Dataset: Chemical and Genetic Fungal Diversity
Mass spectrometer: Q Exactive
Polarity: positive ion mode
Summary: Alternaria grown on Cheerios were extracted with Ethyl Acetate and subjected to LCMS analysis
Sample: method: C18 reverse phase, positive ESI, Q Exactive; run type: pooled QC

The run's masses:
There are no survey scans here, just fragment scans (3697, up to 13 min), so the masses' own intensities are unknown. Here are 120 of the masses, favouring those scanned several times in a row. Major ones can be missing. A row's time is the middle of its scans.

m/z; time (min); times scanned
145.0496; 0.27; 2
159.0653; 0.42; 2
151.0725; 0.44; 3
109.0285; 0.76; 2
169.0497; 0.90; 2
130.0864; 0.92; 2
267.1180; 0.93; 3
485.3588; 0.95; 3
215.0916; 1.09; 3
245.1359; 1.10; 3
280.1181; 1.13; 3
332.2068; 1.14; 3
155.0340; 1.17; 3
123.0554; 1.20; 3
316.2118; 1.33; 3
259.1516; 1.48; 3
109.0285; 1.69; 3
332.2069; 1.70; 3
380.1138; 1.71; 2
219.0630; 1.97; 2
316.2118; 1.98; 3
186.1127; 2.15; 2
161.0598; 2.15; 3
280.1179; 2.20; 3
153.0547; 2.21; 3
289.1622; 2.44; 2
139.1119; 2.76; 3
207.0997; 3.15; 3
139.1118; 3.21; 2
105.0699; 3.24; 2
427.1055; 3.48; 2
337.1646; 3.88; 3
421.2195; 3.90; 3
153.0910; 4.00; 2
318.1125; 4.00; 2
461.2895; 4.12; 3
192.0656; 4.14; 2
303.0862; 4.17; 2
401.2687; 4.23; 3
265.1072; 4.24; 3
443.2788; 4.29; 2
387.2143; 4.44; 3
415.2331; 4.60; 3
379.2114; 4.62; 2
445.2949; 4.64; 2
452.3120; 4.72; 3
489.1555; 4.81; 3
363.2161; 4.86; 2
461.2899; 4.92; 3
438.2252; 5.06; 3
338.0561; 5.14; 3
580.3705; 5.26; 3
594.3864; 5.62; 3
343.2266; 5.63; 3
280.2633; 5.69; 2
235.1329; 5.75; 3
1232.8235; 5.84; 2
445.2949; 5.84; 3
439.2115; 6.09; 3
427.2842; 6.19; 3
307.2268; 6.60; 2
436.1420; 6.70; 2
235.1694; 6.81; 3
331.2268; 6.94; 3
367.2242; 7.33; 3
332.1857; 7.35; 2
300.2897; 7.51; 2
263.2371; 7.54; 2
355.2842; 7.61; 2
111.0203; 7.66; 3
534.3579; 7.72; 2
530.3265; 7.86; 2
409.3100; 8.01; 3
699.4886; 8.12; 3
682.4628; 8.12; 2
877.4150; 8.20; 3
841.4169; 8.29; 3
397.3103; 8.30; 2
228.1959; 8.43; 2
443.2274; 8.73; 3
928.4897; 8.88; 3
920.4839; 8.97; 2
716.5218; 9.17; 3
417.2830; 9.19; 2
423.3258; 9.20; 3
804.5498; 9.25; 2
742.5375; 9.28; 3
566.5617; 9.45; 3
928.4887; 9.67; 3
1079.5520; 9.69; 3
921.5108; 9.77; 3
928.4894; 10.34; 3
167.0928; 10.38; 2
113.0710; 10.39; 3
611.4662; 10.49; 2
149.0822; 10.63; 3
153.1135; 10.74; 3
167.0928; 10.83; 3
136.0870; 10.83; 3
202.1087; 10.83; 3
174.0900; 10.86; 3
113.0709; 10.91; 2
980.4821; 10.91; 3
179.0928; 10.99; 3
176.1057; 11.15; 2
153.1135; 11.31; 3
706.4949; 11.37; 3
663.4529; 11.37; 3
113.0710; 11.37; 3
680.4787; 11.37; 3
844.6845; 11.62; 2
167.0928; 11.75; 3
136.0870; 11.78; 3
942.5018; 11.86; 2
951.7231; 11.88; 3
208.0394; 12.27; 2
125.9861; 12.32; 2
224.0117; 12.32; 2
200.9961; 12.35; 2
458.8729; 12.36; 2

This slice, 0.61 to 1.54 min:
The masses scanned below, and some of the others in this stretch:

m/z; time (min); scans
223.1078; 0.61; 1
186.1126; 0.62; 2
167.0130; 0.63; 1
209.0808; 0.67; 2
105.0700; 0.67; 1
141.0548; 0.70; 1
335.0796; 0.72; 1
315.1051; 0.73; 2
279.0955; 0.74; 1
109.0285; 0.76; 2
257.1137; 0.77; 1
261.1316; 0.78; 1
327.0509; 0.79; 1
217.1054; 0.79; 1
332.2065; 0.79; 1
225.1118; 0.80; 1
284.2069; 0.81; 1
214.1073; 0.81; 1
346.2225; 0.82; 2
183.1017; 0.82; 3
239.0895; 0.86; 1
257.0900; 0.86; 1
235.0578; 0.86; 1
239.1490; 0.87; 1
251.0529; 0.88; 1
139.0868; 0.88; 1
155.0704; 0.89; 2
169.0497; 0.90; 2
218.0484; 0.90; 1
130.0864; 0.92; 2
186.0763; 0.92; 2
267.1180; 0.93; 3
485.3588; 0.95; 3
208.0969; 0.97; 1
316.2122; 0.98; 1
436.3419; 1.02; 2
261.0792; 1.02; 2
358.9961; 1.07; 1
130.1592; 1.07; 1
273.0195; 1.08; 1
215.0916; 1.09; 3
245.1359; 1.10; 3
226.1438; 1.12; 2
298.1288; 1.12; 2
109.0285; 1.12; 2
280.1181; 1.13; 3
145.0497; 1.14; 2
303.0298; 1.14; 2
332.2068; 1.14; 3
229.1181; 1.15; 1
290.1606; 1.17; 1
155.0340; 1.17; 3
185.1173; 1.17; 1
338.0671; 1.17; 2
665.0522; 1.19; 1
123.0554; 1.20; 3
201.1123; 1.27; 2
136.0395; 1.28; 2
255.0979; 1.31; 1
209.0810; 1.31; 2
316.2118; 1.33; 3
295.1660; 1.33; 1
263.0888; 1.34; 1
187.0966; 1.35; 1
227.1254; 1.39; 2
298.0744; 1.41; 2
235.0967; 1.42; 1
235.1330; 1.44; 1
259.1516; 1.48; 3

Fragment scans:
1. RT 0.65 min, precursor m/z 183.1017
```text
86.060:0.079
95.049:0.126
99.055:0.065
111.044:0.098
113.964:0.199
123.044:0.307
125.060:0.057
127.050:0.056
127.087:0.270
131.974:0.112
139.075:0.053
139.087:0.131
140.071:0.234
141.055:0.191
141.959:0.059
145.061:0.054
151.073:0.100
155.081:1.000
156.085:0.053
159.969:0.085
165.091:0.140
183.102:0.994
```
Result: Likely formula C10H14O3 ([M+H]+, ion C10H15O3+). Much of the strong signal is not assigned to this ion.

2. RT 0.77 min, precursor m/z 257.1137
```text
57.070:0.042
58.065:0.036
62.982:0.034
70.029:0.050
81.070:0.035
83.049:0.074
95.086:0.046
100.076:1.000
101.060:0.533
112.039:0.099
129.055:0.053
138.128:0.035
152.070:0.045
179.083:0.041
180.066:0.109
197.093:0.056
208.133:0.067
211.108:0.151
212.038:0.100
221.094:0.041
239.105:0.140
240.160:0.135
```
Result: Tentative composition C11H17N2O5+.
Annotated peaks: 57.070 C4H9+; 70.029 C3H4NO+; 83.049 C5H7O+; 95.086 C7H11+; 100.076 C5H10NO+; 101.060 C5H9O2+; 112.039 C5H6NO2+; 129.055 C6H9O3+; 152.070 C8H10NO2+; 180.066 C9H10NO3+; 211.108 C10H15N2O3+

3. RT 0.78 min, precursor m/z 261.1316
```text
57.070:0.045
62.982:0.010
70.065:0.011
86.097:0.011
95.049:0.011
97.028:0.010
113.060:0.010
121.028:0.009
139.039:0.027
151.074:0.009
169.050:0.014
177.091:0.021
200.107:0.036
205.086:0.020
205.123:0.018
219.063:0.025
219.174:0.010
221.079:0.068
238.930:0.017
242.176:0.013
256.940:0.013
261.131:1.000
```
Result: By mass alone: 113.060 C6H9O2+, 97.028 C5H5O2+, 95.049 C6H7O+, 86.097 C5H12N+, 70.065 C4H8N+, 57.070 C4H9+. Often a marker: 86.097 (leucine or isoleucine immonium), 70.065 (proline immonium); isomers are possible.

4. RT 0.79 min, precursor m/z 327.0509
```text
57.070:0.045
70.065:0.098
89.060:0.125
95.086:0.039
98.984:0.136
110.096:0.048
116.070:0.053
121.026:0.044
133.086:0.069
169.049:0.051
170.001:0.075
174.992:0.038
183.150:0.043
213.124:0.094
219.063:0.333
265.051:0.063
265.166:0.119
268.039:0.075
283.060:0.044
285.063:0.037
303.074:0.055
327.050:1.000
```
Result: By mass alone: 133.086 C6H13O3+, 116.070 C5H10NO2+, 110.096 C7H12N+, 95.086 C7H11+, 89.060 C4H9O2+, 70.065 C4H8N+, 57.070 C4H9+. Often a marker: 133.086 (polyethylene glycol unit), 89.060 (polyethylene glycol unit), 70.065 (proline immonium); isomers are possible.

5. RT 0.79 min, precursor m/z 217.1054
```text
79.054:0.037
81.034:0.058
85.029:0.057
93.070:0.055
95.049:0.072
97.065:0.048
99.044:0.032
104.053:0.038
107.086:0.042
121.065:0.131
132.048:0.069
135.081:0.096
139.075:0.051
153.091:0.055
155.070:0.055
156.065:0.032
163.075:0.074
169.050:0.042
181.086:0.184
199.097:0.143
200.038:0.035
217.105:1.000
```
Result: By mass alone: 155.070 C8H11O3+, 107.086 C8H11+, 99.044 C5H7O2+, 97.065 C6H9O+, 95.049 C6H7O+, 93.070 C7H9+, 85.029 C4H5O2+, 81.034 C5H5O+, 79.054 C6H7+.

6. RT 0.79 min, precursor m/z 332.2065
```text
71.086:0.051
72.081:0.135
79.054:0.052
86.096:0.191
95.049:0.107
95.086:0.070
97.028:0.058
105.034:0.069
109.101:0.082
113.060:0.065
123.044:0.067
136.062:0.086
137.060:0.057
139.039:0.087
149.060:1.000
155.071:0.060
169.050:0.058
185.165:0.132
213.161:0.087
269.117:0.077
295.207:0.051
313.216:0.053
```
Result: Tentative composition C16H30NO6+. A better scan would help confirm this.
Annotated peaks: 71.086 C5H11+; 72.081 C4H10N+; 79.054 C6H7+; 86.096 C5H12N+; 95.049 C6H7O+; 95.086 C7H11+; 97.028 C5H5O2+; 105.034 C7H5O+; 109.101 C8H13+; 113.060 C6H9O2+; 123.044 C7H7O2+; 137.060 C8H9O2+; 139.039 C7H7O3+; 149.060 C9H9O2+; 155.071 C8H11O3+; 169.050 C8H9O4+

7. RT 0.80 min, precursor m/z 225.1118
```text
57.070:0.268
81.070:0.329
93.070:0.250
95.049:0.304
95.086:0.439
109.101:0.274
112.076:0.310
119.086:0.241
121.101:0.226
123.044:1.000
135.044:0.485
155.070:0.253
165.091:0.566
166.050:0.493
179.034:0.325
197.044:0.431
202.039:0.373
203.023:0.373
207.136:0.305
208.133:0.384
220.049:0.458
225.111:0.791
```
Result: Losses from the precursor: C2H4O2 to 165.091, C5H8O4 to 93.070. By mass alone: 155.070 C8H11O3+, 123.044 C7H7O2+, 121.101 C9H13+, 119.086 C9H11+, 109.101 C8H13+, 95.086 C7H11+, 95.049 C6H7O+, 93.070 C7H9+, 81.070 C6H9+, 57.070 C4H9+.

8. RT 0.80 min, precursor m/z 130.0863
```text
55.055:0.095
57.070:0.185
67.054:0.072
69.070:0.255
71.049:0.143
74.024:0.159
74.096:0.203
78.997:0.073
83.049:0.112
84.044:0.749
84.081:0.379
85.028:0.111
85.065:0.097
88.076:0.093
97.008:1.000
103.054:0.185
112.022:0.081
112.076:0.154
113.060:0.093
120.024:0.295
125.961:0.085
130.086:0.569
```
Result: The ion is C6H12NO2+.
Annotated peaks: 55.055 C4H7+; 57.070 C4H9+; 67.054 C5H7+; 69.070 C5H9+; 71.049 C4H7O+; 74.024 C2H4NO2+; 74.096 C4H12N+; 83.049 C5H7O+; 84.044 C4H6NO+; 84.081 C5H10N+; 85.028 C4H5O2+; 85.065 C5H9O+; 88.076 C4H10NO+; 112.076 C6H10NO+; 113.060 C6H9O2+; 130.086 C6H12NO2+ precursor

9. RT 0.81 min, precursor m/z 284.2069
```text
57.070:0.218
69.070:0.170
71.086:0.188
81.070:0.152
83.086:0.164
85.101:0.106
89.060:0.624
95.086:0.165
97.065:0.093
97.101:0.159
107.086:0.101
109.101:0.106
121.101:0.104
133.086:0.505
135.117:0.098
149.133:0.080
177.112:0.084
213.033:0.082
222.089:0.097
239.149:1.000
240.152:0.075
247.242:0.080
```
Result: Likely formula C12H26O6 ([M+NH4]+, ion C12H30NO6+).
Annotated peaks: 57.070 C4H9+; 69.070 C5H9+; 71.086 C5H11+; 81.070 C6H9+; 83.086 C6H11+; 85.101 C6H13+; 89.060 C4H9O2+; 95.086 C7H11+; 97.065 C6H9O+; 97.101 C7H13+; 107.086 C8H11+; 109.101 C8H13+; 121.101 C9H13+; 133.086 C6H13O3+; 135.117 C10H15+; 149.133 C11H17+; 239.149 C10H23O6+
Possible structures for C12H26O6 [M+NH4]+ (probability): 3,6,9,12,15-Pentaoxaheptadecan-1-ol, CCOCCOCCOCCOCCOCCO (0.11); none of these (0.89)

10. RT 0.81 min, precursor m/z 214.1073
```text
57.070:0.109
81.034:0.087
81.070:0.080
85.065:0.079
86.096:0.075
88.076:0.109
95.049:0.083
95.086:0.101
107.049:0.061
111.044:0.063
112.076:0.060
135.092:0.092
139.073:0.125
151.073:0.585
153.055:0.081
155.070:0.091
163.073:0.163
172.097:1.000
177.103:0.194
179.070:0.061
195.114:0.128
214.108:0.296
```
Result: Likely formula C10H15NO4 ([M+H]+, ion C10H16NO4+).
Annotated peaks: 57.070 C4H9+; 81.034 C5H5O+; 81.070 C6H9+; 85.065 C5H9O+; 86.096 C5H12N+; 88.076 C4H10NO+; 95.049 C6H7O+; 95.086 C7H11+; 107.049 C7H7O+; 111.044 C6H7O2+; 112.076 C6H10NO+; 153.055 C8H9O3+; 155.070 C8H11O3+; 172.097 C8H14NO3+; 179.070 C10H11O3+; 214.108 C10H16NO4+ precursor

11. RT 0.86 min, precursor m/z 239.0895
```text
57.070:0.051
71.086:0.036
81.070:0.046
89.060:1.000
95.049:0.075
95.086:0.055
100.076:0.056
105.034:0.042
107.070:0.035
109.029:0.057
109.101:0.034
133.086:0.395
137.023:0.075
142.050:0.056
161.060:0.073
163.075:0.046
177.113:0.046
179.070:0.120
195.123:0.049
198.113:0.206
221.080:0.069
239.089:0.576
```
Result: Tentative composition C10H16NaO5+. Another ion of the same compound would help confirm this.
Annotated peaks: 57.070 C4H9+; 81.070 C6H9+; 89.060 C4H9O2+; 95.049 C6H7O+; 95.086 C7H11+; 105.034 C7H5O+; 109.029 C6H5O2+; 133.086 C6H13O3+; 137.023 C7H5O3+; 161.060 C10H9O2+; 163.075 C10H11O2+; 179.070 C10H11O3+; 239.089 C10H16NaO5+ precursor

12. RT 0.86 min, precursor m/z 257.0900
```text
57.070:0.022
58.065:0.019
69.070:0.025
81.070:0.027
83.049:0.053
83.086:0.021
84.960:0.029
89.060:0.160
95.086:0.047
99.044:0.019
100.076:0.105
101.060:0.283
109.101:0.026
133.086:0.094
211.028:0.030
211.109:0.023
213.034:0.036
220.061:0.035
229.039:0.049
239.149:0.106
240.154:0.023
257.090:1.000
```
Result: Tentative composition C12H14N2NaO3+. Another ion of the same compound would help confirm this.
Annotated peaks: 57.070 C4H9+; 58.065 C3H8N+; 69.070 C5H9+; 81.070 C6H9+; 83.049 C5H7O+; 83.086 C6H11+; 95.086 C7H11+; 99.044 C5H7O2+; 100.076 C5H10NO+; 101.060 C5H9O2+; 109.101 C8H13+; 257.090 C12H14N2NaO3+ precursor

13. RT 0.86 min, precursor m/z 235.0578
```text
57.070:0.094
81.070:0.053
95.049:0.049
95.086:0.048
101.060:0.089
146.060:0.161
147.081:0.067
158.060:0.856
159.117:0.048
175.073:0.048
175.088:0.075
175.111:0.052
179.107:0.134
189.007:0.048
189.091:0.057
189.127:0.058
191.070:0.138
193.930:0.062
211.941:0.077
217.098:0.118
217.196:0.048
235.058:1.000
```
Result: Tentative composition C10H12NaO5+. Another ion of the same compound would help confirm this.

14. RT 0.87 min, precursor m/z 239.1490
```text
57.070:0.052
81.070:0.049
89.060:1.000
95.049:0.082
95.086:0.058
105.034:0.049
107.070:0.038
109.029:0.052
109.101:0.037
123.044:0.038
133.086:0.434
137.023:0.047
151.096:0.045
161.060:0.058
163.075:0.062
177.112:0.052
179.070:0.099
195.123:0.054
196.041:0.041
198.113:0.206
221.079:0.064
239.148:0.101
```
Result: Tentatively pentaethylene glycol, OCCOCCOCCOCCOCCO or a related isomer (C10H22O6, [M+H]+).
Annotated peaks: 57.070 C4H9+; 81.070 C6H9+; 89.060 C4H9O2+; 95.049 C6H7O+; 95.086 C7H11+; 105.034 C7H5O+; 109.029 C6H5O2+; 133.086 C6H13O3+; 151.096 C6H15O4+; 177.112 C8H17O4+; 195.123 C8H19O5+; 239.148 C10H23O6+ precursor
Possible structures for C10H22O6 [M+H]+ (probability): pentaethylene glycol, OCCOCCOCCOCCOCCO (0.43); none of these (0.57)

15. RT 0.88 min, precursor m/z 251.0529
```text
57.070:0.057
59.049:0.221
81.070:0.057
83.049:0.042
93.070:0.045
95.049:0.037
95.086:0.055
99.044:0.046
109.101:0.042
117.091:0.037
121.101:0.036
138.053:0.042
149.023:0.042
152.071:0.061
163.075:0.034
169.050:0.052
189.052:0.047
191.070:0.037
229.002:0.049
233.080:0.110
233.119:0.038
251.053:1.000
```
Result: Likely formula C10H12O6 ([M+Na]+, ion C10H12NaO6+).
Annotated peaks: 57.070 C4H9+; 59.049 C3H7O+; 81.070 C6H9+; 83.049 C5H7O+; 93.070 C7H9+; 95.049 C6H7O+; 95.086 C7H11+; 99.044 C5H7O2+; 149.023 C8H5O3+; 169.050 C8H9O4+; 189.052 C9H10NaO3+; 251.053 C10H12NaO6+ precursor

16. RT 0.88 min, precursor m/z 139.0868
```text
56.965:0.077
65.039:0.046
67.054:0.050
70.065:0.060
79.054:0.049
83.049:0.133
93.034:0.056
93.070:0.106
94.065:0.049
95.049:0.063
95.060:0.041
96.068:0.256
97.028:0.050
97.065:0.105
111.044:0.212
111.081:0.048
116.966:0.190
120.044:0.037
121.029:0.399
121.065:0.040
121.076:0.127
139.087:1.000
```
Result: The ion is C7H11N2O+.

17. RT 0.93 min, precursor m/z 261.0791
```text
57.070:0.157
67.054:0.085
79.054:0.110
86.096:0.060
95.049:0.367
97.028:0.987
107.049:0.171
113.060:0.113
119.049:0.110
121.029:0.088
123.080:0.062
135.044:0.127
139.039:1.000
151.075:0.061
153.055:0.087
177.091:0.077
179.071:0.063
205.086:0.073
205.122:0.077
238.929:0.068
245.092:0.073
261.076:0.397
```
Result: Level 4: C11H16O5S | [M+H]+.
Annotated peaks: 57.070 C4H9+; 67.054 C5H7+; 79.054 C6H7+; 95.049 C6H7O+; 97.028 C5H5O2+; 107.049 C7H7O+; 113.060 C6H9O2+; 119.049 C8H7O+; 121.029 C7H5O2+; 123.080 C8H11O+; 135.044 C8H7O2+; 139.039 C7H7O3+; 151.075 C9H11O2+; 153.055 C8H9O3+; 177.091 C11H13O2+; 179.071 C10H11O3+; 261.076 C11H17O5S+ precursor

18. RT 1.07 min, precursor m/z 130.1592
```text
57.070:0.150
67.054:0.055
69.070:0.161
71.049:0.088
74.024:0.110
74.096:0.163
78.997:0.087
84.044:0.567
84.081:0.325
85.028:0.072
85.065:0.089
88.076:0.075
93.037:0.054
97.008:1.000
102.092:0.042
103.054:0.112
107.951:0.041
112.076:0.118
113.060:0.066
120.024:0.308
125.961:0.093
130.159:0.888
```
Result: Tentative composition C8H20N+. Much of the strong signal is not assigned to this ion.

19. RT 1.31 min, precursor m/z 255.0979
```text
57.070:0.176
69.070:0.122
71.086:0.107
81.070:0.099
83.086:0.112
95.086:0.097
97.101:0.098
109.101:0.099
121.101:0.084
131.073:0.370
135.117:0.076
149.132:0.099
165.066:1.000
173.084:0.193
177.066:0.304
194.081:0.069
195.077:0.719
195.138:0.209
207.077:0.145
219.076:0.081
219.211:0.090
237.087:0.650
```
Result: The ion is C11H15N2O5+. Likely class: Benzene and substituted derivatives.
Annotated peaks: 57.070 C4H9+; 69.070 C5H9+; 71.086 C5H11+; 81.070 C6H9+; 83.086 C6H11+; 95.086 C7H11+; 97.101 C7H13+; 109.101 C8H13+; 121.101 C9H13+; 131.073 C9H9N+•; 135.117 C10H15+; 165.066 C8H9N2O2+; 177.066 C9H9N2O2+; 194.081 C10H12NO3+; 195.077 C9H11N2O3+; 207.077 C10H11N2O3+; 219.076 C11H11N2O3+; 237.087 C11H13N2O4+

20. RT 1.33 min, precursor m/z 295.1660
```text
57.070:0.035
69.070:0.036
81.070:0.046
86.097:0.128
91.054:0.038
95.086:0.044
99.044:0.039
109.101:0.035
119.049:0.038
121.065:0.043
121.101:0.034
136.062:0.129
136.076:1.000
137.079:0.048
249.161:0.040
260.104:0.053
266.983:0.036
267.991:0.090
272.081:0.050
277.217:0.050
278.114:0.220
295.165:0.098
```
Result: Likely formula C15H22N2O4 ([M+H]+, ion C15H23N2O4+). Likely class: Carboxylic acids and derivatives.
Annotated peaks: 81.070 C6H9+; 86.097 C5H12N+; 95.086 C7H11+; 121.065 C8H9O+; 136.062 C7H8N2O+•; 136.076 C8H10NO+; 295.165 C15H23N2O4+ precursor

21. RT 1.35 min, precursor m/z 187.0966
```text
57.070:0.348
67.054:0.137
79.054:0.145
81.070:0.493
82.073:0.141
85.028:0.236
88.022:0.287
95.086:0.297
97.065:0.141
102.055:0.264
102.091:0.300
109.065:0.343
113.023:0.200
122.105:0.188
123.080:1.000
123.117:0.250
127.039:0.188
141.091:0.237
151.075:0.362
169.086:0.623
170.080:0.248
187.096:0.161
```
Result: The ion is C9H15O4+.
Annotated peaks: 57.070 C4H9+; 67.054 C5H7+; 79.054 C6H7+; 81.070 C6H9+; 85.028 C4H5O2+; 95.086 C7H11+; 97.065 C6H9O+; 109.065 C7H9O+; 113.023 C5H5O3+; 123.080 C8H11O+; 127.039 C6H7O3+; 141.091 C8H13O2+; 151.075 C9H11O2+; 169.086 C9H13O3+; 187.096 C9H15O4+ precursor

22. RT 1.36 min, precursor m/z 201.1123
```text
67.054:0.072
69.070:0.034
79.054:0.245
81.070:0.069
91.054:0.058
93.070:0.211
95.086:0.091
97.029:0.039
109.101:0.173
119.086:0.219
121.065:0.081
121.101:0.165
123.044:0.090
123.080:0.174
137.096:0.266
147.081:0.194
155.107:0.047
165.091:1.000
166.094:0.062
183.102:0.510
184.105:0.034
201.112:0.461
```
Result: Likely formula C10H16O4 ([M+H]+, ion C10H17O4+).
Annotated peaks: 67.054 C5H7+; 79.054 C6H7+; 81.070 C6H9+; 91.054 C7H7+; 93.070 C7H9+; 95.086 C7H11+; 109.101 C8H13+; 119.086 C9H11+; 121.065 C8H9O+; 121.101 C9H13+; 123.044 C7H7O2+; 123.080 C8H11O+; 137.096 C9H13O+; 147.081 C10H11O+; 155.107 C9H15O2+; 165.091 C10H13O2+; 183.102 C10H15O3+; 201.112 C10H17O4+ precursor

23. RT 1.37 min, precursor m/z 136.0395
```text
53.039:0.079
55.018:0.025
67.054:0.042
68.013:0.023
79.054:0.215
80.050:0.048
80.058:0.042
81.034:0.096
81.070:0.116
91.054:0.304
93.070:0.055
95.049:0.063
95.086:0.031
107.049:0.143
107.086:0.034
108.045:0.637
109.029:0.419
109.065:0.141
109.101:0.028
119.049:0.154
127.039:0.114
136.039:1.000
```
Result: The ion is C7H6NO2+.
Annotated peaks: 53.039 C4H5+; 80.050 C5H6N+; 81.034 C5H5O+; 108.045 C6H6NO+; 109.029 C6H5O2+; 136.039 C7H6NO2+ precursor

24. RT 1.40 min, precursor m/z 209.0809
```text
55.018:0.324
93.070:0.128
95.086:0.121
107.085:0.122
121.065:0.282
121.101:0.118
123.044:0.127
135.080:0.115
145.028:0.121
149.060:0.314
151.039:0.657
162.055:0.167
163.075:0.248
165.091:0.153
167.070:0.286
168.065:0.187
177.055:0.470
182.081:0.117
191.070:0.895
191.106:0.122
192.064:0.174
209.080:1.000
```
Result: The ion is C11H13O4+.
Annotated peaks: 55.018 C3H3O+; 93.070 C7H9+; 95.086 C7H11+; 107.085 C8H11+; 121.065 C8H9O+; 121.101 C9H13+; 123.044 C7H7O2+; 135.080 C9H11O+; 145.028 C9H5O2+; 149.060 C9H9O2+; 151.039 C8H7O3+; 163.075 C10H11O2+; 165.091 C10H13O2+; 167.070 C9H11O3+; 177.055 C10H9O3+; 191.070 C11H11O3+; 209.080 C11H13O4+ precursor

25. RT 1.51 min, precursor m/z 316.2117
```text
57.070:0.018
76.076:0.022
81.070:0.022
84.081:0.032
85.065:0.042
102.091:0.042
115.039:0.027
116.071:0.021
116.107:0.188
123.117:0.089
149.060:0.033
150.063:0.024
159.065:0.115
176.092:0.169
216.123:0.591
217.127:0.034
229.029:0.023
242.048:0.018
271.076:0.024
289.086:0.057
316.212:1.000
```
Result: Tentatively COC(=O)CCC(=O)OCCN1C(C)(C)CC(O)CC1(C)C (C16H29NO5, [M+H]+).
Annotated peaks: 84.081 C5H10N+; 85.065 C5H9O+; 102.091 C5H12NO+; 115.039 C5H7O3+; 116.107 C6H14NO+; 123.117 C9H15+; 149.060 C9H9O2+; 159.065 C7H11O4+; 176.092 C7H14NO4+; 216.123 C10H18NO4+; 316.212 C16H30NO5+ precursor
Possible structures for C16H29NO5 [M+H]+ (probability): COC(=O)CCC(=O)OCCN1C(C)(C)CC(O)CC1(C)C (0.66); C=C(CC(=O)OC)OOCCN1C(C)(C)CC(O)CC1(C)C (0.07); COC(=O)CCC(=O)OCCN1C(C)(C)CCC(O)C1(C)C (0.03); none of these (0.24)

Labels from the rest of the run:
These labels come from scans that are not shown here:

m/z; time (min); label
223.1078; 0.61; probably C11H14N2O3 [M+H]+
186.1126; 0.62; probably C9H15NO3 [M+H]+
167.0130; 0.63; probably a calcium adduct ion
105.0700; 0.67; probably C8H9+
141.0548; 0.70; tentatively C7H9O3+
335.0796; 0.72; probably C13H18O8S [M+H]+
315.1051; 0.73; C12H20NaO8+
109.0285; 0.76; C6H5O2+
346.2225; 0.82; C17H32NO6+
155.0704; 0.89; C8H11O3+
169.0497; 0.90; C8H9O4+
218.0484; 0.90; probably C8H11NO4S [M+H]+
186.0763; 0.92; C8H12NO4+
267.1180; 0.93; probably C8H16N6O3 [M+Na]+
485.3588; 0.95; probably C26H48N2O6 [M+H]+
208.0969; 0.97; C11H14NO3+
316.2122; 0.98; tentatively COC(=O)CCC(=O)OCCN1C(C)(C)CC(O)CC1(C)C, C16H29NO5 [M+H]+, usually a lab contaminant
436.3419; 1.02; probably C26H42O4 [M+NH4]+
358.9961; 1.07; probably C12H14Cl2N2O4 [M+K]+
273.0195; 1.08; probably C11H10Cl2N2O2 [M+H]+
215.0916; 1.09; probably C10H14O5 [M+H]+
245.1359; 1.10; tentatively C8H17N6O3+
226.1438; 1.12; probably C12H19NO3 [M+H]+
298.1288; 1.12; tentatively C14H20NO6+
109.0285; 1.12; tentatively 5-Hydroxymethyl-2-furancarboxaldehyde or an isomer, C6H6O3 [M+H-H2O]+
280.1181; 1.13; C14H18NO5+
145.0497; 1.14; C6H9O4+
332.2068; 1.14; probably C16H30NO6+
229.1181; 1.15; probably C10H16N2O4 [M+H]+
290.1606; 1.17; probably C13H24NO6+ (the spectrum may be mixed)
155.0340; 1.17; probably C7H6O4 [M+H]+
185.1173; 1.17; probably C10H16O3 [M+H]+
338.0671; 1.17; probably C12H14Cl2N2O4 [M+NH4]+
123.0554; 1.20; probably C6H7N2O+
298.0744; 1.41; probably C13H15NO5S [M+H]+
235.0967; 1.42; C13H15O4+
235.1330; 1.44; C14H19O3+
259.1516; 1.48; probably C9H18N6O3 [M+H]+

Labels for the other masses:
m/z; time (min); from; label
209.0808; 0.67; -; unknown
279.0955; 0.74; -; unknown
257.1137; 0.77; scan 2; tentatively C11H17N2O5+
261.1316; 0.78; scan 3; unknown
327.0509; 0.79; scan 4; unknown
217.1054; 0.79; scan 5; unknown
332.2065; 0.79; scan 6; tentatively C16H30NO6+
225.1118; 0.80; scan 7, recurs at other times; unknown (perhaps background, or a peak's tail)
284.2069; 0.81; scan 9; probably C12H26O6 [M+NH4]+
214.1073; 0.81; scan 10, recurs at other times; probably C10H15NO4 [M+H]+ (perhaps background, or a peak's tail)
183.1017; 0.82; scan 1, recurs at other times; probably C10H14O3 [M+H]+ (the spectrum may be mixed) (perhaps background, or a peak's tail)
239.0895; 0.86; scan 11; tentatively C10H16NaO5+
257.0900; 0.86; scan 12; tentatively C12H14N2NaO3+
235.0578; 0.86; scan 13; tentatively C10H12NaO5+
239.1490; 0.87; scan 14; tentatively pentaethylene glycol or an isomer, C10H22O6 [M+H]+, usually a lab contaminant
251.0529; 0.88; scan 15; probably C10H12O6 [M+Na]+
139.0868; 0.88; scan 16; probably C7H11N2O+
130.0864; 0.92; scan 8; C6H12NO2+
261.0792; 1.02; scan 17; probably C11H16O5S [M+H]+
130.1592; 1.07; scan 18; tentatively C8H20N+ (the spectrum may be mixed)
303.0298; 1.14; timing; probably [M+H-H2O]+ of the molecule that gives 338.0671 (C12H14Cl2N2O4)
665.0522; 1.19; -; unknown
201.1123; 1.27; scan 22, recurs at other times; probably C10H16O4 [M+H]+ (perhaps background, or a peak's tail)
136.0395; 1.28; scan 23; C7H6NO2+
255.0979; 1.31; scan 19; C11H15N2O5+
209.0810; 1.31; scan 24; C11H13O4+
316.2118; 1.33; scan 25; tentatively COC(=O)CCC(=O)OCCN1C(C)(C)CC(O)CC1(C)C, C16H29NO5 [M+H]+, usually a lab contaminant
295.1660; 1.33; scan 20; probably C15H22N2O4 [M+H]+
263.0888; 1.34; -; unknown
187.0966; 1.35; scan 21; C9H15O4+
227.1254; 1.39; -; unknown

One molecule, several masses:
- At 1.17 min, 2 masses probably come from one molecule, C12H14Cl2N2O4: 338.0671 [M+NH4]+ and 303.0298 [M+H-H2O]+.